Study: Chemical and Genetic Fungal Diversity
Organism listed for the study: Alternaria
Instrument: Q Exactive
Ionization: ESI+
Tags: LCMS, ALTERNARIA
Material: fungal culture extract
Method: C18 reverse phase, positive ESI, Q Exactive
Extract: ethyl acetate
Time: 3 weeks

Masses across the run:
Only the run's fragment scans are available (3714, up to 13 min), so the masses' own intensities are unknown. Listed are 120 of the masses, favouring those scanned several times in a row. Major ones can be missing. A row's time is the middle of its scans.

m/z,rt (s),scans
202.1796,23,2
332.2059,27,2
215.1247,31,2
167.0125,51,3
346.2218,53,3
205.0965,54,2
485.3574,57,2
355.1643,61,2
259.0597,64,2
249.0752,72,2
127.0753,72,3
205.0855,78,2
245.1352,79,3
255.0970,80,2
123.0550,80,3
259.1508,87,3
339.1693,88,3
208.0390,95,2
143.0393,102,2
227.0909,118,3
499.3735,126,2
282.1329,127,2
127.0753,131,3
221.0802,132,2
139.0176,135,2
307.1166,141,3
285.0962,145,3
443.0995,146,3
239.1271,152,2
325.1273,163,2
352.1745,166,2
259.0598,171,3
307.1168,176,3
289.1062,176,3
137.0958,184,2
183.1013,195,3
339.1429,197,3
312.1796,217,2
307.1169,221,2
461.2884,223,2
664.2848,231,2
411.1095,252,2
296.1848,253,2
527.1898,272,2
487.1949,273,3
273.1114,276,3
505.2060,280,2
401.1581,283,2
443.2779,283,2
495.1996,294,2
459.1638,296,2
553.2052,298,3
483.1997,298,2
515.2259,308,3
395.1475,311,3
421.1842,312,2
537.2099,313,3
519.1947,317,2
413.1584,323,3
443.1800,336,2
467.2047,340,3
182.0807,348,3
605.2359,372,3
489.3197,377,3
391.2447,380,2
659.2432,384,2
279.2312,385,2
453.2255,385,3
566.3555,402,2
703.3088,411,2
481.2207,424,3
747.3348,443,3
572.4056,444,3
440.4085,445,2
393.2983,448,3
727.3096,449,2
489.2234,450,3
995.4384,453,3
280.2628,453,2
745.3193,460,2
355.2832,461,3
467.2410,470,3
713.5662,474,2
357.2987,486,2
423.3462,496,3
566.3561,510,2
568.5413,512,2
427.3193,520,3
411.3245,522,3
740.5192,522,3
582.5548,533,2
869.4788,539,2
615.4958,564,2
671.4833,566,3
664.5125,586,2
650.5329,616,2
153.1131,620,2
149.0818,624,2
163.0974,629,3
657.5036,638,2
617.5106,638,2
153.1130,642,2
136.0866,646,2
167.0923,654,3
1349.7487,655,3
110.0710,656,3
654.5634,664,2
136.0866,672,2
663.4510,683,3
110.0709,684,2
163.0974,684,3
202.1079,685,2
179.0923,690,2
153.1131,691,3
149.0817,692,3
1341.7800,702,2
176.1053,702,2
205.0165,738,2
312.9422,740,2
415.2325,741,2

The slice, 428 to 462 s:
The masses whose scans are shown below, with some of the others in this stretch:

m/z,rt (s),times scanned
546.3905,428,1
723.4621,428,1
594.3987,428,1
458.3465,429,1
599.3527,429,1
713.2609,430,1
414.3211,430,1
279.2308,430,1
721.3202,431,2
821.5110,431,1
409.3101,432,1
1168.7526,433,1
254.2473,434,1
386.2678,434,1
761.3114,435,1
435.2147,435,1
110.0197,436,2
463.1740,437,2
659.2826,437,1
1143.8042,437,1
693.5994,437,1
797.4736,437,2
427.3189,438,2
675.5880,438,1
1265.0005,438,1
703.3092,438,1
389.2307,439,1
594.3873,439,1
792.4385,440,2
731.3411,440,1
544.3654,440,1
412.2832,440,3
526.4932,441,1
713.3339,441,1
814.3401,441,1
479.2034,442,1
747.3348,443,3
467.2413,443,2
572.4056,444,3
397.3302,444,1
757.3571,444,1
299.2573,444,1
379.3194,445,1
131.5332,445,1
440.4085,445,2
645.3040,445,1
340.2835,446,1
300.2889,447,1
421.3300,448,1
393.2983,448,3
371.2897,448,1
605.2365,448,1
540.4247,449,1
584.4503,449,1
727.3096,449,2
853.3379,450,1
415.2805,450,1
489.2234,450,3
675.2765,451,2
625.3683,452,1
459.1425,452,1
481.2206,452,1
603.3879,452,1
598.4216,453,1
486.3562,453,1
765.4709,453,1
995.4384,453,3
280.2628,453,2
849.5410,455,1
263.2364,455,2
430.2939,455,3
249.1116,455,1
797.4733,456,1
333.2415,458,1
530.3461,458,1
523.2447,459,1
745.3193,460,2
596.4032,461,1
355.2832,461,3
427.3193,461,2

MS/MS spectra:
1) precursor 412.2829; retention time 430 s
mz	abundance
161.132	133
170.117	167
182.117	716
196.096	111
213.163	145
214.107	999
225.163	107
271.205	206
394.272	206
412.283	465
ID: The ion is C26H38NO3+. Estimated probability 0.99. Class: Prenol lipids.
Assigned peaks: 161.132 = C12H17+ | 170.117 = C9H16NO2+ | 182.117 = C10H16NO2+ | 196.096 = C10H14NO3+ | 213.163 = C16H21+ | 225.163 = C17H21+ | 271.205 = C19H27O+ | 394.272 = C26H36NO2+ | 412.283 = C26H38NO3+ precursor

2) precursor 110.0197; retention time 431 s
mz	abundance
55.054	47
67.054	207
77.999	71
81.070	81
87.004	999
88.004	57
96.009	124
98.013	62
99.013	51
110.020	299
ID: Likely inorganic or metal-containing ion. A better scan would help confirm this. Estimated probability 0.89.

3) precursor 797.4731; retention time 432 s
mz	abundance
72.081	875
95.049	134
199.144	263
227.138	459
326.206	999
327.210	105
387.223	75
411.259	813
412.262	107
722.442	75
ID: By mass alone: 95.049 C6H7O+, 72.081 C4H10N+.

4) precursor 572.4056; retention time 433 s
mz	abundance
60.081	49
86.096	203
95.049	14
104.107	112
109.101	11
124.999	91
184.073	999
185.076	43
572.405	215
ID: Tentatively the lipid LPC 23:2 or its isomer PC O-23:2 (C31H60NO7P, [M+H-H2O]+). Estimated probability 0.60.
Assigned peaks: 60.081 = C3H10N+ | 86.096 = C5H12N+ | 104.107 = C5H14NO+ | 124.999 = C2H6O4P+ | 184.073 = C5H15NO4P+ | 572.405 = C31H59NO6P+ precursor

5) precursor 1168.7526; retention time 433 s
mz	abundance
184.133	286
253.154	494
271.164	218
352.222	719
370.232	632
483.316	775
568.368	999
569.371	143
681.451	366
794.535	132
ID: Unassigned.

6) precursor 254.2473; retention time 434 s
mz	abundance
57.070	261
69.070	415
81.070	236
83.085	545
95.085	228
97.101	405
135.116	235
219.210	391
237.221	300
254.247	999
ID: Ion C16H32NO+, likely [M+H]+ of C16H31NO; structure open. Estimated probability 0.75.
Assigned peaks: 57.070 = C4H9+ | 69.070 = C5H9+ | 81.070 = C6H9+ | 83.085 = C6H11+ | 95.085 = C7H11+ | 97.101 = C7H13+ | 135.116 = C10H15+ | 219.210 = C16H27+ | 237.221 = C16H29O+ | 254.247 = C16H32NO+ precursor

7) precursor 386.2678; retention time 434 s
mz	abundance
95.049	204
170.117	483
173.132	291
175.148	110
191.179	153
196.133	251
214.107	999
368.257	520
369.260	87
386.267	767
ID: Ion C24H36NO3+, likely [M+H]+ of C24H35NO3; structure open. Estimated probability 0.90.
Assigned peaks: 95.049 = C6H7O+ | 170.117 = C9H16NO2+ | 173.132 = C13H17+ | 175.148 = C13H19+ | 191.179 = C14H23+ | 196.133 = C11H18NO2+ | 368.257 = C24H34NO2+ | 386.267 = C24H36NO3+ precursor

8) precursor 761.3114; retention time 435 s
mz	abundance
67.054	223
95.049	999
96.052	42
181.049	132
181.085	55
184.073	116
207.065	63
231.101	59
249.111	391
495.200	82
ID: By mass alone: 95.049 C6H7O+, 67.054 C5H7+.

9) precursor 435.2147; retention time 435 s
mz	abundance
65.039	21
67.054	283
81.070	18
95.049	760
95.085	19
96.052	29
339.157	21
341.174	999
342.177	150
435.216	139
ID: Tentative formulas, best first: C27H31O5+ 0.77; C19H35N2O7S+ 0.21. Under C27H31O5+: fragment formulas: 341.174 C21H25O4+, 95.049 C6H7O+, 67.054 C5H7+.

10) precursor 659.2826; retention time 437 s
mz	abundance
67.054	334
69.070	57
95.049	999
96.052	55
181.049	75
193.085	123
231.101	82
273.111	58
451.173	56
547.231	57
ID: By mass alone: 95.049 C6H7O+, 69.070 C5H9+, 67.054 C5H7+. Tentative formulas, best first: C38H43O10+ 0.45.

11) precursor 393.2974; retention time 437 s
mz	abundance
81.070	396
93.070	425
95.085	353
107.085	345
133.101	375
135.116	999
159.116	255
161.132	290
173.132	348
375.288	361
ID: Ion formula probably C24H41O4+. Estimated probability 0.80.
Assigned peaks: 81.070 = C6H9+ | 93.070 = C7H9+ | 95.085 = C7H11+ | 107.085 = C8H11+ | 133.101 = C10H13+ | 135.116 = C10H15+ | 159.116 = C12H15+ | 161.132 = C12H17+ | 173.132 = C13H17+ | 375.288 = C24H39O3+

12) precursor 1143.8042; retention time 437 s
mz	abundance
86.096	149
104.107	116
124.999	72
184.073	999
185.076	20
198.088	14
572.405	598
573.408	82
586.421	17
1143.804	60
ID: Possibly a dimer of the ion at 572.405. By mass alone: 104.107 C5H14NO+, 86.096 C5H12N+.

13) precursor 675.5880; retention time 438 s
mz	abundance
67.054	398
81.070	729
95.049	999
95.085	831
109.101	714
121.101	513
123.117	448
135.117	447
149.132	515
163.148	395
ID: Formula only (level 4): C43H78O5, [M+H]+.
Assigned peaks: 67.054 = C5H7+ | 81.070 = C6H9+ | 95.049 = C6H7O+ | 95.085 = C7H11+ | 109.101 = C8H13+ | 121.101 = C9H13+ | 123.117 = C9H15+ | 135.117 = C10H15+ | 149.132 = C11H17+ | 163.148 = C12H19+

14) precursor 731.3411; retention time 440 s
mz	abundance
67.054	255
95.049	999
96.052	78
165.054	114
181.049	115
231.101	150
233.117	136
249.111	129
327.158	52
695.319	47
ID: Tentative formulas, best first: C42H51O11+ 0.54; C30H55N2O18+ 0.09. The first would be C42H50O11 as [M+H]+. Under C42H51O11+: assigned ions: 695.319 C42H47O9+, 327.158 C20H23O4+, 249.111 C14H17O4+, 233.117 C14H17O3+, 231.101 C14H15O3+, 181.049 C9H9O4+, 165.054 C9H9O3+, 95.049 C6H7O+, 67.054 C5H7+.

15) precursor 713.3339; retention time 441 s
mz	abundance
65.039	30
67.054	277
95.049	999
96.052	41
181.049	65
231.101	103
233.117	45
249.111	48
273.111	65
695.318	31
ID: By mass alone: 95.049 C6H7O+, 67.054 C5H7+.

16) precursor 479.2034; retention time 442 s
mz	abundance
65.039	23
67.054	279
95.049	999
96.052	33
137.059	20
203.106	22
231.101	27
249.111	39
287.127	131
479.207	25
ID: [M+H-H2O]+ of bisorbibutenolide (C28H32O8); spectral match. CC=CC=CC(=O)C1C(C2(C)OC(=O)C(C)=C2O)C2C(=C(O)C=CC=CC)C(=O)C1(C)C(=O)C2(C)O.
Assigned peaks: 65.039 = C5H5+ | 67.054 = C5H7+ (*C=CC=CC) | 95.049 = C6H7O+ (*C(=O)C=CC=CC) | 203.106 = C13H15O2+ | 231.101 = C14H15O3+ | 479.207 = C28H31O7+ precursor

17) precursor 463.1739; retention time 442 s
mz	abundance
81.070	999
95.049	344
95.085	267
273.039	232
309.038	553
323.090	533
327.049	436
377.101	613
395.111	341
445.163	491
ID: The ion is C27H27O7+. Estimated probability 0.98.
Assigned peaks: 81.070 = C6H9+ | 95.049 = C6H7O+ | 95.085 = C7H11+ | 273.039 = C14H9O6+ | 309.038 = C17H9O6+ | 323.090 = C19H15O5+ | 327.049 = C17H11O7+ | 377.101 = C22H17O6+ | 395.111 = C22H19O7+ | 445.163 = C27H25O6+

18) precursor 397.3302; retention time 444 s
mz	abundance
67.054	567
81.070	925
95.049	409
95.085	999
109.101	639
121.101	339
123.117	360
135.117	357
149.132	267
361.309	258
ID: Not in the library, but it fragments like FA 20:2 offset by +88.0524 = +C4H8O2. Formula C24H44O4, [M+H]+. Treat the relationship as a lead only.
Assigned peaks: 67.054 = C5H7+ | 81.070 = C6H9+ | 95.085 = C7H11+ | 109.101 = C8H13+ | 121.101 = C9H13+ | 123.117 = C9H15+ | 135.117 = C10H15+ | 149.132 = C11H17+ | 361.309 = C24H41O2+

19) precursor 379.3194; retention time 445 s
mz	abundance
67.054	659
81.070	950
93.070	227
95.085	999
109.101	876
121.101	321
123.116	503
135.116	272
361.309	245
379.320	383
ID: The ion is C24H43O3+. Estimated probability 0.98.
Assigned peaks: 67.054 = C5H7+ | 81.070 = C6H9+ | 93.070 = C7H9+ | 95.085 = C7H11+ | 109.101 = C8H13+ | 121.101 = C9H13+ | 123.116 = C9H15+ | 135.116 = C10H15+ | 361.309 = C24H41O2+ | 379.320 = C24H43O3+ precursor

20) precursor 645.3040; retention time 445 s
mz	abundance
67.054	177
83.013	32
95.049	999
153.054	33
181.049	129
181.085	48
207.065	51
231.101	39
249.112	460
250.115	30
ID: The ion is C38H45O9+. Estimated probability 0.97.
Assigned peaks: 67.054 = C5H7+ | 95.049 = C6H7O+ | 181.049 = C9H9O4+ | 181.085 = C10H13O3+ | 207.065 = C11H11O4+ | 249.112 = C14H17O4+

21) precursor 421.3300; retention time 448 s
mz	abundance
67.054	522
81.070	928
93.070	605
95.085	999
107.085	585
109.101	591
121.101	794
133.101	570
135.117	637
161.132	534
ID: Ion C26H45O4+, likely [M+H]+ of C26H44O4; structure open. Estimated probability 0.73.
Assigned peaks: 67.054 = C5H7+ | 81.070 = C6H9+ | 93.070 = C7H9+ | 95.085 = C7H11+ | 107.085 = C8H11+ | 109.101 = C8H13+ | 121.101 = C9H13+ | 133.101 = C10H13+ | 135.117 = C10H15+ | 161.132 = C12H17+

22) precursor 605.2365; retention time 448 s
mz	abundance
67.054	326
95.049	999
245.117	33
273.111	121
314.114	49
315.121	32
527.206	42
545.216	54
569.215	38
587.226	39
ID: Ion formula probably C34H37O10+. Estimated probability 0.81.
Assigned peaks: 67.054 = C5H7+ | 95.049 = C6H7O+ | 273.111 = C16H17O4+ | 527.206 = C32H31O7+ | 545.216 = C32H33O8+

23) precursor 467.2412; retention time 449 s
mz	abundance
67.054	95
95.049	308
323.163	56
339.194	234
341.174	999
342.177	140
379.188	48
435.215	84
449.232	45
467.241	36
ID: Ion formula probably C28H35O6+. Estimated probability 0.77.
Assigned peaks: 67.054 = C5H7+ | 95.049 = C6H7O+ | 323.163 = C21H23O3+ | 339.194 = C22H27O3+ | 341.174 = C21H25O4+ | 379.188 = C24H27O4+ | 435.215 = C27H31O5+ | 449.232 = C28H33O5+ | 467.241 = C28H35O6+ precursor

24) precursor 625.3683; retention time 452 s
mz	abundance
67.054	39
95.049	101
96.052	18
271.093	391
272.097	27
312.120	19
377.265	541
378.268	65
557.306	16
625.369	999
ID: Ion C35H54NaO8+, likely [M+Na]+ of C35H54O8; structure open. Estimated probability 0.77.
Assigned peaks: 67.054 = C5H7+ | 95.049 = C6H7O+ | 271.093 = C14H16NaO4+ | 377.265 = C21H38NaO4+ | 625.369 = C35H54NaO8+ precursor

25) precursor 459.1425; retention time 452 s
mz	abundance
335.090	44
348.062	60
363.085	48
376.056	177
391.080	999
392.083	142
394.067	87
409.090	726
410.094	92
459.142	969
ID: Ion formula probably C27H23O7+. Estimated probability 0.87.
Assigned peaks: 335.090 = C20H15O5+ | 363.085 = C21H15O6+ | 376.056 = C21H12O7+• | 391.080 = C22H15O7+ | 459.142 = C27H23O7+ precursor

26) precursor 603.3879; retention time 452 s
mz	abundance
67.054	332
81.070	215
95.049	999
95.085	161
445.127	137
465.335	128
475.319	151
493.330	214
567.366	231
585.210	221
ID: Comes out with scan 24, and the two masses fit one molecule, C35H54O8, as [M+Na]+ there and [M+H]+ here. That would make the ion C35H55O8+.
Assigned peaks: 67.054 = C5H7+ | 81.070 = C6H9+ | 95.049 = C6H7O+ | 95.085 = C7H11+ | 465.335 = C31H45O3+ | 475.319 = C32H43O3+ | 493.330 = C32H45O4+ | 567.366 = C35H51O6+

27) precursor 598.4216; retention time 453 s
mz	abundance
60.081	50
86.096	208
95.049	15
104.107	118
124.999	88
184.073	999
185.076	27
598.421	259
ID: The ion is C33H61NO6P+. Estimated probability 0.92.
Assigned peaks: 60.081 = C3H10N+ | 86.096 = C5H12N+ | 104.107 = C5H14NO+ | 124.999 = C2H6O4P+ | 184.073 = C5H15NO4P+ | 598.421 = C33H61NO6P+ precursor

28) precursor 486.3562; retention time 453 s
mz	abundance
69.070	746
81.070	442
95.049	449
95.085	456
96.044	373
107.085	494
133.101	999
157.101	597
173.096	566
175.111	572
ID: The ion is C30H48NO4+. Estimated probability 0.99.
Assigned peaks: 69.070 = C5H9+ | 81.070 = C6H9+ | 95.049 = C6H7O+ | 95.085 = C7H11+ | 96.044 = C5H6NO+ | 107.085 = C8H11+ | 133.101 = C10H13+ | 157.101 = C12H13+ | 173.096 = C12H13O+ | 175.111 = C12H15O+

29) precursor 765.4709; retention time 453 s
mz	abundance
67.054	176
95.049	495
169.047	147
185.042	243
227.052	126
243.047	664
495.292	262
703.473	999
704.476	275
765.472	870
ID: Ion formula probably C40H70NaO12+. This ion alone may not settle the call. Estimated probability 0.62.
Assigned peaks: 67.054 = C5H7+ | 95.049 = C6H7O+ | 169.047 = C6H10NaO4+ | 185.042 = C6H10NaO5+ | 227.052 = C8H12NaO6+ | 243.047 = C8H12NaO7+ | 495.292 = C25H44NaO8+ | 703.473 = C39H68NaO9+ | 765.472 = C40H70NaO12+ precursor

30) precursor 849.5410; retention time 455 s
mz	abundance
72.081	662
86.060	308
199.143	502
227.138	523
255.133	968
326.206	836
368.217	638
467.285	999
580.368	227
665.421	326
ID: By mass alone: 86.060 C4H8NO+, 72.081 C4H10N+.

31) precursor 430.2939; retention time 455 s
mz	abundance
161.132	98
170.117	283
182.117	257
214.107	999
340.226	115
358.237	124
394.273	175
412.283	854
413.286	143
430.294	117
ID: Level 2: C26H39NO4 | [M+H]+ | C1=CC(C2(C)OC2C)C(C(=O)c2c(O)c(C(C)CC)n(C)c2O)C2C(C)CC(C)CC12.
Assigned peaks: 161.132 = C12H17+ | 170.117 = C9H16NO2+ (*c1c(O)c(C(C)CC)n(C)c1O) | 182.117 = C10H16NO2+ | 214.107 = C10H16NO4+ | 340.226 = C22H30NO2+ | 358.237 = C22H32NO3+ (*C1C=CC2CC(C)CC(C)C2C1C(=O)c1c(O)c(C(C)CC)n(C)c1O) | 394.273 = C26H36NO2+ | 412.283 = C26H38NO3+ | 430.294 = C26H40NO4+ precursor

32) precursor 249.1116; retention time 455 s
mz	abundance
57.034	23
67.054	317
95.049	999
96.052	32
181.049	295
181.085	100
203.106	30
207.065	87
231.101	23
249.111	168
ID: The ion is C14H17O4+. Estimated probability 1.00.
Assigned peaks: 67.054 = C5H7+ | 95.049 = C6H7O+ | 181.049 = C9H9O4+ | 181.085 = C10H13O3+ | 207.065 = C11H11O4+ | 249.111 = C14H17O4+ precursor

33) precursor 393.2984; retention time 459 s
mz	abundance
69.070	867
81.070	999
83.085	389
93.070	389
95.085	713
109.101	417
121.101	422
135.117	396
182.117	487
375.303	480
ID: The ion is C24H41O4+. Estimated probability 0.99.
Assigned peaks: 69.070 = C5H9+ | 81.070 = C6H9+ | 83.085 = C6H11+ | 93.070 = C7H9+ | 95.085 = C7H11+ | 109.101 = C8H13+ | 121.101 = C9H13+ | 135.117 = C10H15+

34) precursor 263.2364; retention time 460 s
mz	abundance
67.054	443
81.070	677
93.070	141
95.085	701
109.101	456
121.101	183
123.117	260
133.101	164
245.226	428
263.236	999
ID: The ion is C18H31O+. Estimated probability 1.00. Class: Fatty Acyls.
Assigned peaks: 67.054 = C5H7+ | 81.070 = C6H9+ | 93.070 = C7H9+ | 95.085 = C7H11+ | 109.101 = C8H13+ | 121.101 = C9H13+ | 123.117 = C9H15+ | 133.101 = C10H13+ | 245.226 = C18H29+ | 263.236 = C18H31O+ precursor

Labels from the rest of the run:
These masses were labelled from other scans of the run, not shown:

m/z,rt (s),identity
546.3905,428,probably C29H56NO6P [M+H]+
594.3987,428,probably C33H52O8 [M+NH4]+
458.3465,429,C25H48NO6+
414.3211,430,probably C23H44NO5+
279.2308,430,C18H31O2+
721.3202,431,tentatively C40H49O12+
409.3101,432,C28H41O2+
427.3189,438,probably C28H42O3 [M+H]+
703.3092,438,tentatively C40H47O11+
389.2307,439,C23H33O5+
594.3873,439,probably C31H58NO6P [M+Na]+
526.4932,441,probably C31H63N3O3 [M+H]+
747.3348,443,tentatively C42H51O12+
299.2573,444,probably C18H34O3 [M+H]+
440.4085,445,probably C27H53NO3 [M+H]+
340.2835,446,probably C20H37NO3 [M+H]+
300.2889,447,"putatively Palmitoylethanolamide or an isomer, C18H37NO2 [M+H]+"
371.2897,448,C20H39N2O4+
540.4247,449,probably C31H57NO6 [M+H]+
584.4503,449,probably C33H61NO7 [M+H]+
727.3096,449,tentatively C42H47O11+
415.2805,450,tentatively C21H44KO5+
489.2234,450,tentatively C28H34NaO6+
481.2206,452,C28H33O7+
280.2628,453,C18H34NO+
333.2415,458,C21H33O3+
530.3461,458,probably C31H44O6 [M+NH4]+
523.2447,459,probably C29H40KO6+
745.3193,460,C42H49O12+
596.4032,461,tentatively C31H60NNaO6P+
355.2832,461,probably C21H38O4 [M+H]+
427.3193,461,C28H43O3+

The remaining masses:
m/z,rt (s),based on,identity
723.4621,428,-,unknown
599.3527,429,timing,probably [M+Na]+ of the molecule that gives 594.3987 (C33H52O8)
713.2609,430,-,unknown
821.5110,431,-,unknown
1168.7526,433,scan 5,unknown
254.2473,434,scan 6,probably C16H31NO [M+H]+
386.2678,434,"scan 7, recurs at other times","probably C24H35NO3 [M+H]+ (perhaps background, or a peak's tail)"
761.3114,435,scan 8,unknown
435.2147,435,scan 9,unknown
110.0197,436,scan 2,probably an inorganic or metal-containing ion
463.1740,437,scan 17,C27H27O7+
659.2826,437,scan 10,unknown
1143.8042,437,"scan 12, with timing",probably [2M+H]+ of the molecule that gives 594.3873 (C31H58NO6P)
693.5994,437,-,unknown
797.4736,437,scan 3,unknown
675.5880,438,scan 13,probably C43H78O5 [M+H]+
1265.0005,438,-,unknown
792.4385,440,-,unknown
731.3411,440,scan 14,unknown
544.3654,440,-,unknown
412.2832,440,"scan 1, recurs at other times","C26H38NO3+ (perhaps background, or a peak's tail)"
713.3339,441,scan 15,unknown
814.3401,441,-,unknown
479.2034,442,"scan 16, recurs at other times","putatively bisorbibutenolide, C28H32O8 [M+H-H2O]+ (perhaps background, or a peak's tail)"
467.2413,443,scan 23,tentatively C28H35O6+
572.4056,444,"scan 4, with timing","tentatively LPC 23:2 or its isomer PC O-23:2, C31H60NO7P [M+H-H2O]+, though it may just be [M+H]+ of the molecule that gives 594.3873 (C31H58NO6P)"
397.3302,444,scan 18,probably C24H44O4 [M+H]+
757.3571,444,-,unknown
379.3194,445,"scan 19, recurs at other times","C24H43O3+ (perhaps background, or a peak's tail)"
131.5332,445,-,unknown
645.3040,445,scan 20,C38H45O9+
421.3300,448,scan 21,probably C26H44O4 [M+H]+
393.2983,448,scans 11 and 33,tentatively C24H41O4+
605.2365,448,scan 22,tentatively C34H37O10+
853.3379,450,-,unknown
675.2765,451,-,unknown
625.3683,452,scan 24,probably C35H54O8 [M+Na]+
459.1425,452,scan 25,tentatively C27H23O7+
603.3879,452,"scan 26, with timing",probably [M+H]+ of the molecule that gives 625.3683 (C35H54O8)
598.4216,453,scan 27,C33H61NO6P+
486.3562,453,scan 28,C30H48NO4+
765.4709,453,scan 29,tentatively C40H70NaO12+
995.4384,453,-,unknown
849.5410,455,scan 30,unknown
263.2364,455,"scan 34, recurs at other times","C18H31O+ (perhaps background, or a peak's tail)"
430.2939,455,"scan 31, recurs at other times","putatively CCC(C)c1c(O)c(C(=O)C2C3C(C)CC(C)CC3C=CC2C2(C)OC2C)c(O)n1C, C26H39NO4 [M+H]+ (perhaps background, or a peak's tail)"
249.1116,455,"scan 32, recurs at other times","C14H17O4+ (perhaps background, or a peak's tail)"
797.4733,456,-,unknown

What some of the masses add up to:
- At 428 s, 2 masses probably come from one molecule, C33H52O8: 594.3987 [M+NH4]+ and 599.3527 [M+Na]+.
- At 439 s, 2 masses probably come from one molecule, C31H58NO6P: 594.3873 [M+Na]+ and 1143.8042 [2M+H]+.
- At 452 s, 2 masses probably come from one molecule, C35H54O8: 625.3683 [M+Na]+ and 603.3879 [M+H]+.